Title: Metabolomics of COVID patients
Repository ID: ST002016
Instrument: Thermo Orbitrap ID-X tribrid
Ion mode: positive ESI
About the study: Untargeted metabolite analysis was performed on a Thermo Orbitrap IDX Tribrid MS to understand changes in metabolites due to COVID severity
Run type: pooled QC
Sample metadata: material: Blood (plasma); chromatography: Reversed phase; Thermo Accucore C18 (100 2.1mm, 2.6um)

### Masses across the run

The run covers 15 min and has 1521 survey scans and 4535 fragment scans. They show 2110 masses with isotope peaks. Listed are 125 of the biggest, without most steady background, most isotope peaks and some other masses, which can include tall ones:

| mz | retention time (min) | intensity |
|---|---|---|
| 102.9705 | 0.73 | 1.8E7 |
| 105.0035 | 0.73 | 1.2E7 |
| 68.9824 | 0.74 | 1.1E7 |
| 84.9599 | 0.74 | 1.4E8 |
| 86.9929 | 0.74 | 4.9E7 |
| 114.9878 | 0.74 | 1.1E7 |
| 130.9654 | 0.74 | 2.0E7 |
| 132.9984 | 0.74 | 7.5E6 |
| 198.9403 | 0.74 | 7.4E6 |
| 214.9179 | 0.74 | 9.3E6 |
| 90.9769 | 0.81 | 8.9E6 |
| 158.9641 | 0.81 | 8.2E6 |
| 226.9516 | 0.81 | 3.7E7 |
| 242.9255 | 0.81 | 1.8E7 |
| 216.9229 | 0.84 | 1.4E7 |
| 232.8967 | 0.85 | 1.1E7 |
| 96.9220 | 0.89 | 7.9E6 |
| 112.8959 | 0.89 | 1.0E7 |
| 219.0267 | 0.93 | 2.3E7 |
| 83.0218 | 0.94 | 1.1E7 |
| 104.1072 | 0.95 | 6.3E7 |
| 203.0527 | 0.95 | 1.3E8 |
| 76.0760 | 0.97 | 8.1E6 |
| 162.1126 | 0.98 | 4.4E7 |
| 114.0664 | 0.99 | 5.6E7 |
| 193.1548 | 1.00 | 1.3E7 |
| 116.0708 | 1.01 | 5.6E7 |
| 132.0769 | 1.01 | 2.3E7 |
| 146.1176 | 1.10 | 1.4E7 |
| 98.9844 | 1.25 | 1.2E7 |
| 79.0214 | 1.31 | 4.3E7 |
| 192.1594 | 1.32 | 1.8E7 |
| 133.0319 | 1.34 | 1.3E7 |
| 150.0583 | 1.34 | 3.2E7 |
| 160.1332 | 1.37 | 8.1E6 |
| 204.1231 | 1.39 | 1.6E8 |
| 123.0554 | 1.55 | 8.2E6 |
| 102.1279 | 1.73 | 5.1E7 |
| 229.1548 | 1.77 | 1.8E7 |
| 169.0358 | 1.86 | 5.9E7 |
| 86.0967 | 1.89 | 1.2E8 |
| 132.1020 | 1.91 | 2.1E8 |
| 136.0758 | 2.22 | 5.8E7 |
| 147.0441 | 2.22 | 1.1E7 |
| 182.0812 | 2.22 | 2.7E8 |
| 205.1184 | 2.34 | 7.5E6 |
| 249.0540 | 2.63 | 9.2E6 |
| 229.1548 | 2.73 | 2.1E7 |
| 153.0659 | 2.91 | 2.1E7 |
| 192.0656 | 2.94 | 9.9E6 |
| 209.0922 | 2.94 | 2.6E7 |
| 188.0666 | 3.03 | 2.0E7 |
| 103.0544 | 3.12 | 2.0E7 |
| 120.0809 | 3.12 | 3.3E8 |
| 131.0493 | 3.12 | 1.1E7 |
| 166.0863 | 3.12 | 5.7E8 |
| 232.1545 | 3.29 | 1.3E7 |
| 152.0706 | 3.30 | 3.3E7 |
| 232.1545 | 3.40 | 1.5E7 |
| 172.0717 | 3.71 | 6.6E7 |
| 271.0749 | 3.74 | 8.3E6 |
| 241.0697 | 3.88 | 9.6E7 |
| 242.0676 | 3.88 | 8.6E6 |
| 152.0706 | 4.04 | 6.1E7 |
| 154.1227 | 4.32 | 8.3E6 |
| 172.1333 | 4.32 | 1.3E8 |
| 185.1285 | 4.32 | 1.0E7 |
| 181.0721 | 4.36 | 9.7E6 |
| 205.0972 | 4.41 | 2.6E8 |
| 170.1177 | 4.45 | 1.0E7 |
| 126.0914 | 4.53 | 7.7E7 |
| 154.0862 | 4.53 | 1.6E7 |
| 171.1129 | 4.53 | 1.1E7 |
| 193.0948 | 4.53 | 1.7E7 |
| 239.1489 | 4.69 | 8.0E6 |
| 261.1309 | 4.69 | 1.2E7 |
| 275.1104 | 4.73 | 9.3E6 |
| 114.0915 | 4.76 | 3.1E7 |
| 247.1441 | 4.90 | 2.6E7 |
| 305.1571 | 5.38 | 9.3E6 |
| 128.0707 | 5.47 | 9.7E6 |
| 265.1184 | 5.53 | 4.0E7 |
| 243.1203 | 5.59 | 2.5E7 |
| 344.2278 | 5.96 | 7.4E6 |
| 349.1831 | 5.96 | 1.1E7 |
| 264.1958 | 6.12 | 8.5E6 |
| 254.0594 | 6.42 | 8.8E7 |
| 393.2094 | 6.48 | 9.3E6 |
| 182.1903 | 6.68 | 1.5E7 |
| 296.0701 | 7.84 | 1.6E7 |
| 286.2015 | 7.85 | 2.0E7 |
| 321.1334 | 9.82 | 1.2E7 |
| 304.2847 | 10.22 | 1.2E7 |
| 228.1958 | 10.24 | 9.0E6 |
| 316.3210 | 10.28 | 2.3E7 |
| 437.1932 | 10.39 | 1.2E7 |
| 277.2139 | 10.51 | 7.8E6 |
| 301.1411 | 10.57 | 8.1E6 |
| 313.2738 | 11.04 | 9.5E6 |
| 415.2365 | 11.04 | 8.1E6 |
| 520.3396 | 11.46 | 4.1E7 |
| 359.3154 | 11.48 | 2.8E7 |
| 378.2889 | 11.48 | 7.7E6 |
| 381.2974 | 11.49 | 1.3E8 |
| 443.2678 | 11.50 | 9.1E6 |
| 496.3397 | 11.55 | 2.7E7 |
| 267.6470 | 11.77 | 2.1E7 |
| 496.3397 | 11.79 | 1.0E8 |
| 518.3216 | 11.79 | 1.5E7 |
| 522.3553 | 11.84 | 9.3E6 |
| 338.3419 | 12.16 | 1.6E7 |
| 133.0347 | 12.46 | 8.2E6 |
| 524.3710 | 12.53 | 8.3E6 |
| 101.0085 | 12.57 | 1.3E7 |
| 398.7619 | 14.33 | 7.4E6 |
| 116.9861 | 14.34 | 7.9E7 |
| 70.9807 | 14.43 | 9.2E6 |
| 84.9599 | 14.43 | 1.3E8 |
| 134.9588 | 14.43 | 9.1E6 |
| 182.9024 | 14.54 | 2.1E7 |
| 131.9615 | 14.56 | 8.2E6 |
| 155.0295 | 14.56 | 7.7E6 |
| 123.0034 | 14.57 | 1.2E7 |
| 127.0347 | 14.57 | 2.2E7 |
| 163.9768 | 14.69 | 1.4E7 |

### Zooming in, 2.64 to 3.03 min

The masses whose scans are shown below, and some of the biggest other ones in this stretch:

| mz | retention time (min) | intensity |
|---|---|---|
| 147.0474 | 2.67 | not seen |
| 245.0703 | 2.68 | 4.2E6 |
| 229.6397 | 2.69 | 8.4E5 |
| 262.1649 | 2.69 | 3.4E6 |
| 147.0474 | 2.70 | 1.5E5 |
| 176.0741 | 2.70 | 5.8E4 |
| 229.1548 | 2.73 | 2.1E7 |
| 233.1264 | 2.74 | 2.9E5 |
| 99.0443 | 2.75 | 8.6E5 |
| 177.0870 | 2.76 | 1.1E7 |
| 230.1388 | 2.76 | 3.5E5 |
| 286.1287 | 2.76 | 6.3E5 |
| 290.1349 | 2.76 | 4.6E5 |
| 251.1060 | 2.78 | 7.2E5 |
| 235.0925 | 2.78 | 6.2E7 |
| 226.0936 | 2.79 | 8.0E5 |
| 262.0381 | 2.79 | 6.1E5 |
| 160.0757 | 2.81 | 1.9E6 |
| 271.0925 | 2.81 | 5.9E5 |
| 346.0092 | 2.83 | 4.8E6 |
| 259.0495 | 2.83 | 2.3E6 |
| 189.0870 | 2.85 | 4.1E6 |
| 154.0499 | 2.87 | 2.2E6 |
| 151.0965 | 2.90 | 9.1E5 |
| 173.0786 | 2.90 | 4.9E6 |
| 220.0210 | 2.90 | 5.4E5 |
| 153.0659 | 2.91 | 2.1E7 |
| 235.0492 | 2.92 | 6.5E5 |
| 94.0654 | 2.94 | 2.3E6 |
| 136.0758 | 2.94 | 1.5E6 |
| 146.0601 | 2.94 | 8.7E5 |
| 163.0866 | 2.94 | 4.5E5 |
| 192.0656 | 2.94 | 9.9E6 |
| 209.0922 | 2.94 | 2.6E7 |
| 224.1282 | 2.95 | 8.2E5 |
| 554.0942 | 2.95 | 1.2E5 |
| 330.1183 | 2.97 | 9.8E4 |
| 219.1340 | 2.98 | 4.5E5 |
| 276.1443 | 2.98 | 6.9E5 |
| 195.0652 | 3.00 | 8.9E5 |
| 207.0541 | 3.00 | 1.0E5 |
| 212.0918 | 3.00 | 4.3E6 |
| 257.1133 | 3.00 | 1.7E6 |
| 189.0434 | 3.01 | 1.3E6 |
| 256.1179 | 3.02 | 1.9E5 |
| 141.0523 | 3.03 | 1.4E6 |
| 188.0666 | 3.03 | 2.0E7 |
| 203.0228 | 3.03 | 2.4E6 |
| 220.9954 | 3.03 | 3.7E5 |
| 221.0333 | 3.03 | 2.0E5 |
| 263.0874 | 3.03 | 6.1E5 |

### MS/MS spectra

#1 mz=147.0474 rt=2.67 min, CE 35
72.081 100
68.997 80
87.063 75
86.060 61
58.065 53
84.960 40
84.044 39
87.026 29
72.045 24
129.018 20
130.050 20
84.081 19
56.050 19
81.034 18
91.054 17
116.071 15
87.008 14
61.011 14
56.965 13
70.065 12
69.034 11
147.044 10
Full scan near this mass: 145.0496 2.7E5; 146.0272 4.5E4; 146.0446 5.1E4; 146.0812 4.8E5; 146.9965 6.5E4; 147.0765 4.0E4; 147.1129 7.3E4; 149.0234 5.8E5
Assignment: Neutral losses: C2H4O2 to 87.026. Low-mass fragments fit 86.060 C4H8NO+, 84.044 C4H6NO+, 72.045 C3H6NO+, 70.065 C4H8N+, 69.034 C4H5O+. Often a marker: 84.044 (glutamate or glutamine fragment); isomers are possible. No formula scored well. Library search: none.

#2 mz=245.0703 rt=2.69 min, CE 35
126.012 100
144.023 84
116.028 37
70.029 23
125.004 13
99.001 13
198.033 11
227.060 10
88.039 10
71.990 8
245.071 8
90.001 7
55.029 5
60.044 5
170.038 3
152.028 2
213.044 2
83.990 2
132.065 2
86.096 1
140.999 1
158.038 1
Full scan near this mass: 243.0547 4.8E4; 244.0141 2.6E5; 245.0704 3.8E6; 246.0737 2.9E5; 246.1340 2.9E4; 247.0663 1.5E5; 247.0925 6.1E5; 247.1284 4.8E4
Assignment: Tentatively CON=C(C(=O)NCCO)c1csc(N)n1 (C8H12N4O3S, [M+H]+). Confidence 0.56.
Candidates for C8H12N4O3S [M+H]+, with the chance of each: CON=C(C(=O)NCCO)c1csc(N)n1: 56%; something else: 44%
Annotated peaks: 55.029 = C2H3N2+ loss of C6H10N2O3S; 60.044 = C2H6NO+ loss of C6H7N3O2S; 70.029 = C3H4NO+ loss of C5H9N3O2S; 71.990 = C2H2NS+ loss of C6H11N3O3; 88.039 = C3H6NO2+ loss of C5H7N3OS; 90.001 = C2H4NOS+ loss of C6H9N3O2; 99.001 = C3H3N2S+ loss of C5H10N2O3; 116.028 = C3H6N3S+ loss of C5H7NO3; 125.004 = C4H3N3S+•; 126.012 = C4H4N3S+ loss of C4H9NO3; 144.023 = C4H6N3OS+ loss of C4H7NO2; 198.033 = C7H8N3O2S+ loss of CH5NO; 227.060 = C8H11N4O2S+ loss of H2O; 245.071 = C8H13N4O3S+ precursor

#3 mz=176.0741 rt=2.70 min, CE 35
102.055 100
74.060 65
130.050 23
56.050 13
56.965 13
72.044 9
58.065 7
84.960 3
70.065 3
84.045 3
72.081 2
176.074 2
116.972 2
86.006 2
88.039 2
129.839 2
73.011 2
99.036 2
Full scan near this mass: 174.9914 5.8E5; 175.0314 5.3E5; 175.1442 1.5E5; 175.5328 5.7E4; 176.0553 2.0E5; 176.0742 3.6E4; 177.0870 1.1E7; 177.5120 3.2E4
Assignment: C7H14NO2S+; most likely C7H13NO2S as [M+H]+. No structure assigned. Confidence 0.76. The spectrum may be mixed.
Annotated peaks: 56.050 = C3H6N+ loss of C4H8O2S; 58.065 = C3H8N+ loss of C4H6O2S; 72.044 = C3H6NO+ loss of C4H8OS; 74.060 = C3H8NO+ loss of C4H6OS; 102.055 = C4H8NO2+ loss of C3H6S; 176.074 = C7H14NO2S+ precursor

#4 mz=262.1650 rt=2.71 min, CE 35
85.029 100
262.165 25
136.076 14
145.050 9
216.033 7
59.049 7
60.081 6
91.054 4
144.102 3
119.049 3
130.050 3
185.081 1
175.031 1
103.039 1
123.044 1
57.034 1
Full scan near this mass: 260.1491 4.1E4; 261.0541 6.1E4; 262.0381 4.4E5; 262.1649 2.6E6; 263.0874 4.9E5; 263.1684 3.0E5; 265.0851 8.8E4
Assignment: Level 3: CAR 5:0;O | C12H23NO5 | [M+H]+. The places of the oxygens and of any double bond are not determined.
Annotated peaks: 59.049 = C3H7O+; 60.081 = C3H10N+; 85.029 = C4H5O2+ loss of C8H19NO3; 136.076 = C8H10NO+; 145.050 = C6H9O4+ loss of C6H15NO; 262.165 = C12H24NO5+ precursor

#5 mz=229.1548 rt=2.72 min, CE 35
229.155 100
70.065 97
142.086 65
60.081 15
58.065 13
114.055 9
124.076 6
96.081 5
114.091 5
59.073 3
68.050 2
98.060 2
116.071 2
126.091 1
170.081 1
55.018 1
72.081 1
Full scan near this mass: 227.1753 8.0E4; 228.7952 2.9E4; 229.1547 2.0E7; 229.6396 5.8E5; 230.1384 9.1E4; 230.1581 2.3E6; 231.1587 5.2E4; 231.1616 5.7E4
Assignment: Tentatively Tmap, CC(C(=O)N1CCCC1C(=O)[O-])[N+](C)(C)C (C11H21N2O3, [M]+). Confidence 0.70. Class: Carboxylic acids and derivatives.
Candidates for C11H20N2O3 [M]+, with the chance of each: Tmap, CC(C(=O)N1CCCC1C(=O)[O-])[N+](C)(C)C: 70%; something else: 30%
Annotated peaks: 58.065 = C3H8N+ loss of C8H13NO3; 60.081 = C3H10N+ loss of C8H11NO3; 70.065 = C4H8N+ loss of C7H13NO3; 96.081 = C6H10N+ loss of C5H11NO3; 114.055 = C5H8NO2+ loss of C6H13NO; 114.091 = C6H12NO+ loss of C5H9NO2; 124.076 = C7H10NO+ loss of C4H11NO2; 142.086 = C7H12NO2+ loss of C4H9NO; 229.155 = C11H21N2O3+ precursor

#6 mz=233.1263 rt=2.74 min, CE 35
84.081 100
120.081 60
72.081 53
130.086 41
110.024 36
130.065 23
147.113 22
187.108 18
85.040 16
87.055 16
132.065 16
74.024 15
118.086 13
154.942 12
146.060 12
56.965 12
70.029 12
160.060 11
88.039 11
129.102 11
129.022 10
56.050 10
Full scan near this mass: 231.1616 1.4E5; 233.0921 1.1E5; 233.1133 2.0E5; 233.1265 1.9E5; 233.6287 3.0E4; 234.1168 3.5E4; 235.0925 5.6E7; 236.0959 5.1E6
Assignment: Low-mass fragments fit 160.060 C6H10NO4+, 132.065 C5H10NO3+, 130.086 C6H12NO2+, 129.102 C6H13N2O+, 120.081 C8H10N+, 118.086 C5H12NO2+, 110.024 C5H4NO2+, 88.039 C3H6NO2+, 87.055 C3H7N2O+, 85.040 C3H5N2O+, 84.081 C5H10N+, 74.024 C2H4NO2+, 72.081 C4H10N+, 70.029 C3H4NO+, 56.050 C3H6N+. Often a marker: 120.081 (phenylalanine immonium), 84.081 (lysine or pipecolate immonium); isomers are possible. No formula scored well. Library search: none. The spectrum may be mixed.

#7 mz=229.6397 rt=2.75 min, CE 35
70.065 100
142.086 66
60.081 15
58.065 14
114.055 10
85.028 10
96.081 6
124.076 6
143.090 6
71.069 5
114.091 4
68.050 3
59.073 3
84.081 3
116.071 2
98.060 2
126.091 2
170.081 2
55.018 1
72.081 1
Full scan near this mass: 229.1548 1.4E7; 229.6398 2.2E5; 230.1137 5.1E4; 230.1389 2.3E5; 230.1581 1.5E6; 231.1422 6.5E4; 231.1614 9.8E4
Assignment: No formula scored well. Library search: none. The spectrum may be mixed.

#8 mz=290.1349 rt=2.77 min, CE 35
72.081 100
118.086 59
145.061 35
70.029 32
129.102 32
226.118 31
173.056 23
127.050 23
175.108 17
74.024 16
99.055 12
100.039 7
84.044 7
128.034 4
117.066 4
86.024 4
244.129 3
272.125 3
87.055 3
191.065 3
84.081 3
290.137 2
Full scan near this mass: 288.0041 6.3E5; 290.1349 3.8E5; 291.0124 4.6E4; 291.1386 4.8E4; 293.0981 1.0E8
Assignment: C11H20N3O6+; most likely C11H19N3O6 as [M+H]+. No structure assigned. Confidence 0.99.
Candidates for C11H19N3O6 [M+H]+, with the chance of each: Asp-Gly-Val, CC(C)C(NC(=O)CNC(=O)C(N)CC(=O)O)C(=O)O: 14%; CC(C)C(NC(=O)CNC(=O)CC(N)C(=O)O)C(=O)O (in silico): 4%; something else: 82%
Annotated peaks: 70.029 = C3H4NO+; 72.081 = C4H10N+; 74.024 = C2H4NO2+; 84.044 = C4H6NO+; 99.055 = C4H7N2O+ loss of C7H13NO5; 100.039 = C4H6NO2+ loss of C7H14N2O4; 117.066 = C4H9N2O2+ loss of C7H11NO4; 118.086 = C5H12NO2+ loss of C6H8N2O4; 127.050 = C5H7N2O2+ loss of C6H13NO4; 128.034 = C5H6NO3+ loss of C6H14N2O3; 129.102 = C6H13N2O+ loss of C5H7NO5; 145.061 = C5H9N2O3+ loss of C6H11NO3; 173.056 = C6H9N2O4+ loss of C5H11NO2; 175.108 = C7H15N2O3+ loss of C4H5NO3; 226.118 = C10H16N3O3+ loss of CH2O2 + H2O; 290.137 = C11H20N3O6+ precursor

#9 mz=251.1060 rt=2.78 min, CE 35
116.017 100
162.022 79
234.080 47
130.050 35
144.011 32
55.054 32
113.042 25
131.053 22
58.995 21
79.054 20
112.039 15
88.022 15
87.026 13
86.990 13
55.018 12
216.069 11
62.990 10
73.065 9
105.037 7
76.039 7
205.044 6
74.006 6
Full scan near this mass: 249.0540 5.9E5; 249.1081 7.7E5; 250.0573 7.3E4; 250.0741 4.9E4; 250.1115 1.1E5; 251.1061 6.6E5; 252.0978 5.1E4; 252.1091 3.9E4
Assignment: C9H19N2O4S+ fits the precursor's mass; [M+H]+ of C9H18N2O4S. Structure not assigned.
Annotated peaks: 55.018 = C3H3O+ loss of C6H16N2O3S; 55.054 = C4H7+ loss of C5H12N2O4S; 58.995 = C2H3S+ loss of C7H16N2O4; 62.990 = CH3OS+ loss of C8H16N2O3; 73.065 = C4H9O+ loss of C5H10N2O3S; 74.006 = C2H4NS+ loss of C7H15NO4; 76.039 = C2H6NO2+ loss of C7H13NO2S; 79.054 = C6H7+; 86.990 = C3H3OS+ loss of C6H16N2O3; 87.026 = C4H7S+ loss of C5H12N2O4; 88.022 = C3H6NS+ loss of C6H13NO4; 105.037 = C4H9OS+ loss of C5H10N2O3; 112.039 = C5H6NO2+; 113.042 = C6H9S+ loss of C3H10N2O4; 116.017 = C4H6NOS+ loss of C5H13NO3; 130.050 = C5H8NO3+ loss of C4H11NOS; 131.053 = C6H11OS+ loss of C3H8N2O3; 162.022 = C5H8NO3S+ loss of C4H11NO; 216.069 = C9H14NO3S+ loss of H2O + NH3; 234.080 = C9H16NO4S+ loss of NH3

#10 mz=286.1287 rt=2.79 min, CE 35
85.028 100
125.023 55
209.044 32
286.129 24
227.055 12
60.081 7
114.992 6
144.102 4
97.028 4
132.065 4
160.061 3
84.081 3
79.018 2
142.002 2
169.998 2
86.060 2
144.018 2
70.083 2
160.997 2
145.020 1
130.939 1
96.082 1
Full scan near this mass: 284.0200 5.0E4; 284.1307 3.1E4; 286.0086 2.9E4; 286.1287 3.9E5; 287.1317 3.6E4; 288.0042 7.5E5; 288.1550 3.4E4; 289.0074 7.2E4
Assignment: The ion is C13H20NO6+. Confidence 0.99.
Annotated peaks: 60.081 = C3H10N+; 85.028 = C4H5O2+; 97.028 = C5H5O2+ loss of C8H15NO4; 125.023 = C6H5O3+ loss of C7H15NO3; 132.065 = C5H10NO3+ loss of C8H10O3; 144.102 = C7H14NO2+ loss of C6H6O4; 209.044 = C10H9O5+; 227.055 = C10H11O6+ loss of C3H9N; 286.129 = C13H20NO6+ precursor

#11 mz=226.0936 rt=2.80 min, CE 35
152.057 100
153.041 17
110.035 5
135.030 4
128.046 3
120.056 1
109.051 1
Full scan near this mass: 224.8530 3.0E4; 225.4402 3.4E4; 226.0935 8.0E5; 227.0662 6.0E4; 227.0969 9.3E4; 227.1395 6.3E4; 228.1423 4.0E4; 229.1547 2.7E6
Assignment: Level 2: Acyclovir | C8H11N5O3 | [M+H]+ | C(O)COCn1cnc2c(=O)nc(N)[nH]c21. Class: Organoheterocyclic compounds > Imidazopyrimidines.
Annotated peaks: 110.035 = C4H4N3O+ loss of C4H8N2O2; 128.046 = C4H6N3O2+ loss of C4H6N2O; 135.030 = C5H3N4O+ loss of C3H9NO2; 152.057 = C5H6N5O+ protonated guanine; 153.041 = C5H5N4O2+ loss of C3H7NO

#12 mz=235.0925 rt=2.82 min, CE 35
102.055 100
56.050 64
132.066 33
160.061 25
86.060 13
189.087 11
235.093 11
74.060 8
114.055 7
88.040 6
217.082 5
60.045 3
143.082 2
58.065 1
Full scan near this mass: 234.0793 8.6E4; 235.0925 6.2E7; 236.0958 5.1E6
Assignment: Likely Ethylenediaminetriacetic acid, O=C(O)CNCCN(CC(=O)O)CC(=O)O (C8H14N2O6, [M+H]+). Confidence 0.71. Class: Carboxylic acids and derivatives.
Candidates for C8H14N2O6 [M+H]+, with the chance of each: Ethylenediaminetriacetic acid, O=C(O)CNCCN(CC(=O)O)CC(=O)O: 71%; something else: 29%
Annotated peaks: 56.050 = C3H6N+ loss of C5H9NO6; 74.060 = C3H8NO+ loss of C5H7NO5; 86.060 = C4H8NO+ loss of C4H7NO5; 88.040 = C3H6NO2+ loss of C5H9NO4; 102.055 = C4H8NO2+ (*CCNCC(=O)O); 114.055 = C5H8NO2+ loss of C3H7NO4; 132.066 = C5H10NO3+ loss of C3H5NO3; 160.061 = C6H10NO4+ (*CCN(CC(=O)O)CC(=O)O); 189.087 = C7H13N2O4+ loss of CH2O2; 217.082 = C8H13N2O5+ loss of H2O; 235.093 = C8H15N2O6+ precursor

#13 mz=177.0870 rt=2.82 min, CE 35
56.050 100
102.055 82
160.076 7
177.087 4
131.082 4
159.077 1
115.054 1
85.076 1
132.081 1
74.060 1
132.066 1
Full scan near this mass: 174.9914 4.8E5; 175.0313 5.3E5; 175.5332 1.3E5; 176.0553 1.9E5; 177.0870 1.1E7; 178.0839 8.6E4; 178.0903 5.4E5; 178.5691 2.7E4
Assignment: C6H13N2O4+; most likely C6H12N2O4 as [M+H]+. No structure assigned. Confidence 0.97. Class: Carboxylic acids and derivatives.
Candidates for C6H12N2O4 [M+H]+, with the chance of each: Ethylenediaminediacetic acid, O=C(O)CNCCNCC(=O)O: 56%; 2-[2-aminoethyl(carboxymethyl)amino]acetic acid, NCCN(CC(=O)O)CC(=O)O: 11%; something else: 33%
Annotated peaks: 56.050 = C3H6N+ loss of C3H7NO4; 102.055 = C4H8NO2+ loss of C2H5NO2; 177.087 = C6H13N2O4+ precursor

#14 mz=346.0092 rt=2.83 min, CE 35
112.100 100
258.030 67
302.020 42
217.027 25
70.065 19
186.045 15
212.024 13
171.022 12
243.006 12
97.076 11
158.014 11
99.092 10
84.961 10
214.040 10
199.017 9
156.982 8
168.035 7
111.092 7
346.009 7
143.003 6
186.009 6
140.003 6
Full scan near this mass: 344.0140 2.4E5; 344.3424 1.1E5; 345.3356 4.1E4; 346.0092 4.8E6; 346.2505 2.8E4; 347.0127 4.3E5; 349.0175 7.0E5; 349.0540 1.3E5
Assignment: Neutral losses: CO2 to 302.020. Low-mass fragments fit 111.092 C6H11N2+, 99.092 C5H11N2+, 97.076 C5H9N2+, 70.065 C4H8N+. Often a marker: 70.065 (proline immonium); isomers are possible. No formula scored well. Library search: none.

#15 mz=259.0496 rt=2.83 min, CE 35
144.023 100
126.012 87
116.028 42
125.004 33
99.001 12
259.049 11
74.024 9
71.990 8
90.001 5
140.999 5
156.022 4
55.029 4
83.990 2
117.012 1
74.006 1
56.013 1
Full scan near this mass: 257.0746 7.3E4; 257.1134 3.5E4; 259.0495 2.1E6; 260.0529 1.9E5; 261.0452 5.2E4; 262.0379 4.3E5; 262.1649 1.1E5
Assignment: C8H11N4O4S+; most likely C8H10N4O4S as [M+H]+. No structure assigned. Confidence 0.95.
Candidates for C8H10N4O4S [M+H]+, with the chance of each: CON=C(C(=O)NCC(=O)O)c1csc(N)n1 (in silico): 20%; Nc1nc(C(C=O)=NOCC(N)C(=O)O)cs1: 4%; something else: 76%
Annotated peaks: 71.990 = C2H2NS+ loss of C6H9N3O4; 74.024 = C2H4NO2+ loss of C6H7N3O2S; 90.001 = C2H4NOS+ loss of C6H7N3O3; 99.001 = C3H3N2S+ loss of C5H8N2O4; 116.028 = C3H6N3S+ loss of C5H5NO4; 125.004 = C4H3N3S+•; 126.012 = C4H4N3S+ loss of C4H7NO4; 144.023 = C4H6N3OS+ loss of C4H5NO3; 259.049 = C8H11N4O4S+ precursor

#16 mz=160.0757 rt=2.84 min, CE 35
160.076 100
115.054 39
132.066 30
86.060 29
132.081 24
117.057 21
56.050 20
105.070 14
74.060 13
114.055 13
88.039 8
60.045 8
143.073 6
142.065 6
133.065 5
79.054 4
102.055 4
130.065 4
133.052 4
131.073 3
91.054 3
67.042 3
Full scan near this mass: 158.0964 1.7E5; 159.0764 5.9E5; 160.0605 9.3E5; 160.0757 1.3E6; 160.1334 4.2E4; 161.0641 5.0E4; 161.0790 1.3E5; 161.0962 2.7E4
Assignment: C10H10NO+; most likely C10H9NO as [M+H]+. No structure assigned. Confidence 0.74.
Annotated peaks: 56.050 = C3H6N+ loss of C7H4O; 60.045 = C2H6NO+ loss of C8H4; 79.054 = C6H7+ loss of C4H3NO; 91.054 = C7H7+ loss of C3H3NO; 105.070 = C8H9+ loss of C2HNO; 115.054 = C9H7+ loss of CH3NO; 117.057 = C8H7N+•; 130.065 = C9H8N+ loss of CH2O; 132.081 = C9H10N+ loss of CO; 133.052 = C8H7NO+•; 133.065 = C9H9O+ loss of HCN; 142.065 = C10H8N+ loss of H2O; 143.073 = C10H9N+•; 160.076 = C10H10NO+ precursor

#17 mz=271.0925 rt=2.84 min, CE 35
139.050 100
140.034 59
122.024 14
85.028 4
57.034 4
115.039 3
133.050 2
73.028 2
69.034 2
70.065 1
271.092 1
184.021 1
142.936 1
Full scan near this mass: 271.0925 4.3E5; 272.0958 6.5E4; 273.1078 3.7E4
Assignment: C11H15N2O6+; most likely C11H14N2O6 as [M+H]+. No structure assigned. Confidence 0.86.
Candidates for C11H14N2O6 [M+H]+, with the chance of each: 1 Beta-ribofuranosylpyridin-4-one 3-carboxamide, NC(=O)c1cn(C2OC(CO)C(O)C2O)ccc1=O: 14%; NC(=O)c1cccn(C2OC(CO)C(O)C2O)c1=O: 6%; something else: 80%
Annotated peaks: 85.028 = C4H5O2+ loss of C7H10N2O4; 122.024 = C6H4NO2+ loss of C5H11NO4; 139.050 = C6H7N2O2+ loss of C5H8O4; 140.034 = C6H6NO3+ loss of C5H9NO3; 271.092 = C11H15N2O6+ precursor

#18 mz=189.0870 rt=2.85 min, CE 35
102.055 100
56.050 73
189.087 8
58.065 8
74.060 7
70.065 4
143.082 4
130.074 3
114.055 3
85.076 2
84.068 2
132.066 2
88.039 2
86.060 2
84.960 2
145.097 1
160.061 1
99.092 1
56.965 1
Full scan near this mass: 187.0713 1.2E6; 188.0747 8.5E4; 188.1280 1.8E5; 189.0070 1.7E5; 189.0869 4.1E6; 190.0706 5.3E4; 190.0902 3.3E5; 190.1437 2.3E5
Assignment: Tentatively 2-[3-(carboxymethyl)imidazolidin-1-yl]acetic acid, O=C(O)CN1CCN(CC(=O)O)C1 (C7H12N2O4, [M+H]+). Confidence 0.62. Class: Carboxylic acids and derivatives.
Candidates for C7H12N2O4 [M+H]+, with the chance of each: 2-[3-(carboxymethyl)imidazolidin-1-yl]acetic acid, O=C(O)CN1CCN(CC(=O)O)C1: 62%; something else: 38%
Annotated peaks: 56.050 = C3H6N+ loss of C4H7NO4; 58.065 = C3H8N+ loss of C4H5NO4; 70.065 = C4H8N+ loss of C3H5NO4; 74.060 = C3H8NO+ loss of C4H5NO3; 102.055 = C4H8NO2+ loss of C3H5NO2; 189.087 = C7H13N2O4+ precursor

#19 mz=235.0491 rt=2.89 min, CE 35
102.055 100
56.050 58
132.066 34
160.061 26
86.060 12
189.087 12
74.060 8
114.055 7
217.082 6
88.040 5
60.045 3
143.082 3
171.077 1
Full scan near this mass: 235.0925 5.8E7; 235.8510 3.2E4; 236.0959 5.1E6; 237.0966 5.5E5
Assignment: Low-mass fragments fit 160.061 C6H10NO4+, 132.066 C5H10NO3+, 114.055 C5H8NO2+, 102.055 C4H8NO2+, 88.040 C3H6NO2+, 86.060 C4H8NO+, 74.060 C3H8NO+, 56.050 C3H6N+. Formula candidates: C6H11N4O4S+, score 0.25. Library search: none. The spectrum may be mixed.

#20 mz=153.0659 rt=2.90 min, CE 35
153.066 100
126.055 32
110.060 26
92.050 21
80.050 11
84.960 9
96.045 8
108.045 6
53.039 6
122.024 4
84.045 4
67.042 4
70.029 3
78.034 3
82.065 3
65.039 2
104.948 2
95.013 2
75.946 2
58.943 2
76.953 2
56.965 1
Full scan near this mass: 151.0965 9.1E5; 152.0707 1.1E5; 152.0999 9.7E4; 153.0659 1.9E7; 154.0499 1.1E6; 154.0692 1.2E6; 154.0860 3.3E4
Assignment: Best structure, with high confidence: N1-Methyl-2-pyridone-5-carboxamide, Cn1cc(C(N)=O)ccc1=O (C7H8N2O2, [M+H]+). Confidence 0.96. Class: Pyridines and derivatives.
Candidates for C7H8N2O2 [M+H]+, with the chance of each: N1-Methyl-2-pyridone-5-carboxamide, Cn1cc(C(N)=O)ccc1=O: 96%; something else: 4%
Annotated peaks: 53.039 = C4H5+ loss of C3H4N2O2; 65.039 = C5H5+ loss of C2H4N2O2; 70.029 = C3H4NO+ loss of C4H5NO; 78.034 = C5H4N+ loss of C2H5NO2; 80.050 = C5H6N+ loss of C2H3NO2; 82.065 = C5H8N+ loss of C2HNO2; 84.045 = C4H6NO+ loss of C3H3NO; 92.050 = C6H6N+ loss of CH3NO2; 95.013 = C5H3O2+ loss of C2H6N2; 96.045 = C5H6NO+ loss of C2H3NO; 108.045 = C6H6NO+ loss of CH3NO; 110.060 = C6H8NO+ loss of HNCO; 122.024 = C6H4NO2+ loss of CH5N; 126.055 = C6H8NO2+ loss of HCN; 153.066 = C7H9N2O2+ precursor

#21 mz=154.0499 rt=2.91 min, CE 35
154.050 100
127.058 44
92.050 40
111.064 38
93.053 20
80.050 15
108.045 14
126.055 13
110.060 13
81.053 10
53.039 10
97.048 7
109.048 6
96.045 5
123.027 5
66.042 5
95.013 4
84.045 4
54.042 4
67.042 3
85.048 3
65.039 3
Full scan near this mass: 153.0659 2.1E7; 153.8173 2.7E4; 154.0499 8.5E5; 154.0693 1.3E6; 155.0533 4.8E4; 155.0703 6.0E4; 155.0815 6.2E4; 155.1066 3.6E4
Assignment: Ion formula probably C7H8NO3+. The spectrum may be mixed.

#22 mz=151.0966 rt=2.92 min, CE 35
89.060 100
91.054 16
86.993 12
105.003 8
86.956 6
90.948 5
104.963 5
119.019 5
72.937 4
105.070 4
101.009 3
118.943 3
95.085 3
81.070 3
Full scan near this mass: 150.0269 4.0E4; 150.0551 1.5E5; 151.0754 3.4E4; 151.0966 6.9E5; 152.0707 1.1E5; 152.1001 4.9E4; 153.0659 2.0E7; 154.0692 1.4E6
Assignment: C6H15O4+; most likely C6H14O4 as [M+H]+. No structure assigned. Confidence 0.78.
Candidates for C6H14O4 [M+H]+, with the chance of each: Triethylene glycol, OCCOCCOCCO: 32%; something else: 68%
Annotated peaks: 89.060 = C4H9O2+ loss of C2H6O2

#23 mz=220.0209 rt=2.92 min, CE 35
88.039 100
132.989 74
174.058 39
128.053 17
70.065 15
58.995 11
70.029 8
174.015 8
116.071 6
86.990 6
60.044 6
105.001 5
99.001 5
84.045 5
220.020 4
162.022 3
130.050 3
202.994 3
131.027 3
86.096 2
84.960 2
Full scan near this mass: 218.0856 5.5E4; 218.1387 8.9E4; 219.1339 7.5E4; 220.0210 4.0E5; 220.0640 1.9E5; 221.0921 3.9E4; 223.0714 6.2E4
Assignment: Tentatively Cc1nnc(SCC(N)C(=O)O)s1 (C6H9N3O2S2, [M+H]+). Confidence 0.57. Class: Carboxylic acids and derivatives.
Candidates for C6H9N3O2S2 [M+H]+, with the chance of each: Cc1nnc(SCC(N)C(=O)O)s1: 57%; Cc1nsc(SCC(N)C(=O)O)n1: 8%; something else: 35%
Annotated peaks: 58.995 = C2H3S+ loss of C4H7N3O2S; 60.044 = C2H6NO+ loss of C4H4N2OS2; 70.029 = C3H4NO+ loss of C3H6N2OS2; 70.065 = C4H8N+ loss of C2H2N2O2S2; 84.045 = C4H6NO+ loss of C2H4N2OS2; 86.990 = C3H3OS+ loss of C3H7N3OS; 88.039 = C3H6NO2+ loss of C3H4N2S2; 99.001 = C3H3N2S+ loss of C3H7NO2S; 105.001 = C3H5O2S+ loss of C3H5N3S; 116.071 = C5H10NO2+ loss of CN2S2; 128.053 = C6H10NS+ loss of N2O2S; 132.989 = C3H5N2S2+ loss of C3H5NO2; 174.015 = C5H8N3S2+ loss of CH2O2; 220.020 = C6H10N3O2S2+ precursor

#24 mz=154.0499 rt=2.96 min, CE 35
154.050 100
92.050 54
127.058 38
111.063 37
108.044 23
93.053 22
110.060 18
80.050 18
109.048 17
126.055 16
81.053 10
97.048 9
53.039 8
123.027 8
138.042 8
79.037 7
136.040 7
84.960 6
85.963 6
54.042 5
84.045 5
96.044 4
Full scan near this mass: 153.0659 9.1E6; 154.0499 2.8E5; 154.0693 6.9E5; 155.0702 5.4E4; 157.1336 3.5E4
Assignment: Ion formula probably C7H8NO3+. This scan alone may not settle the call. The spectrum may be mixed.

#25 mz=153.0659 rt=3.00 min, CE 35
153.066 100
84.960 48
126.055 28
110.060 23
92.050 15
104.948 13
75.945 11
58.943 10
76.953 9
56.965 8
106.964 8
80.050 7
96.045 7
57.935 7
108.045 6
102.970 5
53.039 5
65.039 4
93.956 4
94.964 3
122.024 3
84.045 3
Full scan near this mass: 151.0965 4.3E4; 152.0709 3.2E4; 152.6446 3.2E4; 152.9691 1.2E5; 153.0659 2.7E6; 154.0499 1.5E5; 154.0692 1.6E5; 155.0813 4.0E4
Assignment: The ion is C7H9N2O2+. This scan alone may not settle the call.

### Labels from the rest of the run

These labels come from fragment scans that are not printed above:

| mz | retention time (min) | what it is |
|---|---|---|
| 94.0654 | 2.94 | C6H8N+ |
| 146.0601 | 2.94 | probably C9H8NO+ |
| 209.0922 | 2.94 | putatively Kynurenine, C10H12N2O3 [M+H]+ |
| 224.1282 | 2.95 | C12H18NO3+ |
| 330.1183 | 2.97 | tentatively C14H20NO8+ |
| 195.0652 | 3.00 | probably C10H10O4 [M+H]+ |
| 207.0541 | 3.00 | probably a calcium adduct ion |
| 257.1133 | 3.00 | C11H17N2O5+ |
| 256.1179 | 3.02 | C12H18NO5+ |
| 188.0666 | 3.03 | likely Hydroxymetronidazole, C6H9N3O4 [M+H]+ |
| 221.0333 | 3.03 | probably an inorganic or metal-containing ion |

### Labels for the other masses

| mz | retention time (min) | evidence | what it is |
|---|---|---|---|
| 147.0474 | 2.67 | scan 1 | unknown |
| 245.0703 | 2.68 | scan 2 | tentatively CON=C(C(=O)NCCO)c1csc(N)n1, C8H12N4O3S [M+H]+ |
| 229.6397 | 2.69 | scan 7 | unknown |
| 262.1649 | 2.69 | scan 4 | CAR 5:0;O, C12H23NO5 [M+H]+ |
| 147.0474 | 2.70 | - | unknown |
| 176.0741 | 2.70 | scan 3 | probably C7H13NO2S [M+H]+ (the spectrum may be mixed) |
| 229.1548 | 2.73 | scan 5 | tentatively Tmap, C11H21N2O3 [M]+ |
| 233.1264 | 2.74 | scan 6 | unknown |
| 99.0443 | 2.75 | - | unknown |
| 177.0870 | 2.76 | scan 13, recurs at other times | probably C6H12N2O4 [M+H]+ (perhaps background, or a peak's tail) |
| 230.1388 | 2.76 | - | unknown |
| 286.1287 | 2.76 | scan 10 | C13H20NO6+ |
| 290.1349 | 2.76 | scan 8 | probably C11H19N3O6 [M+H]+ |
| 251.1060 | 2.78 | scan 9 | probably C9H18N2O4S [M+H]+ |
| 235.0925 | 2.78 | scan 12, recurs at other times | likely Ethylenediaminetriacetic acid, C8H14N2O6 [M+H]+ (perhaps background, or a peak's tail) |
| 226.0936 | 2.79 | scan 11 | putatively Acyclovir, C8H11N5O3 [M+H]+ |
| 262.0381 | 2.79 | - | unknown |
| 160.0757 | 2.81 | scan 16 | probably C10H9NO [M+H]+ |
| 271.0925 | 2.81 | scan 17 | probably C11H14N2O6 [M+H]+ |
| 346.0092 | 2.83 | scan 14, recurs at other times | unknown (perhaps background, or a peak's tail) |
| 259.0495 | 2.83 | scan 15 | probably C8H10N4O4S [M+H]+ |
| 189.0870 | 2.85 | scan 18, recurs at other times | tentatively 2-[3-(carboxymethyl)imidazolidin-1-yl]acetic acid, C7H12N2O4 [M+H]+ (perhaps background, or a peak's tail) |
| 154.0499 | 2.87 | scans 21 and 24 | tentatively C7H8NO3+ (the spectrum may be mixed) |
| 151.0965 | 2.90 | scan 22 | probably C6H14O4 [M+H]+ |
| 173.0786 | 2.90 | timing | probably [M+Na]+ of the molecule that gives 151.0965 (C6H14O4) |
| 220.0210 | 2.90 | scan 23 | tentatively Cc1nnc(SCC(N)C(=O)O)s1, C6H9N3O2S2 [M+H]+ |
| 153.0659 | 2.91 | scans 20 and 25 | N1-Methyl-2-pyridone-5-carboxamide, C7H8N2O2 [M+H]+ |
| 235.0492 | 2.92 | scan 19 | unknown |
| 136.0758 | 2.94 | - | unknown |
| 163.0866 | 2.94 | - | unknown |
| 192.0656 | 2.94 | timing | probably [M+H-NH3]+ of the molecule that gives 209.0922 (putatively Kynurenine) |
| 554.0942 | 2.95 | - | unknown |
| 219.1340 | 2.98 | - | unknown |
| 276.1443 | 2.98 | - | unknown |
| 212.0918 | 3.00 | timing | probably [M+NH4]+ of the molecule that gives 195.0652 (C10H10O4) |
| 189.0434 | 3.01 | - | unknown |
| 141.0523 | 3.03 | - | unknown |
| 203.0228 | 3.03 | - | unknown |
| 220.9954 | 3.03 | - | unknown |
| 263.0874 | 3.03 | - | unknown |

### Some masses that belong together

- At 2.90 min, 2 masses probably come from one molecule, C6H14O4: 151.0965 [M+H]+ and 173.0786 [M+Na]+.
- At 2.94 min, 2 masses probably come from one molecule, putatively Kynurenine (C10H12N2O3): 209.0922 [M+H]+ and 192.0656 [M+H-NH3]+.
- At 3.00 min, 2 masses probably come from one molecule, C10H10O4: 195.0652 [M+H]+ and 212.0918 [M+NH4]+.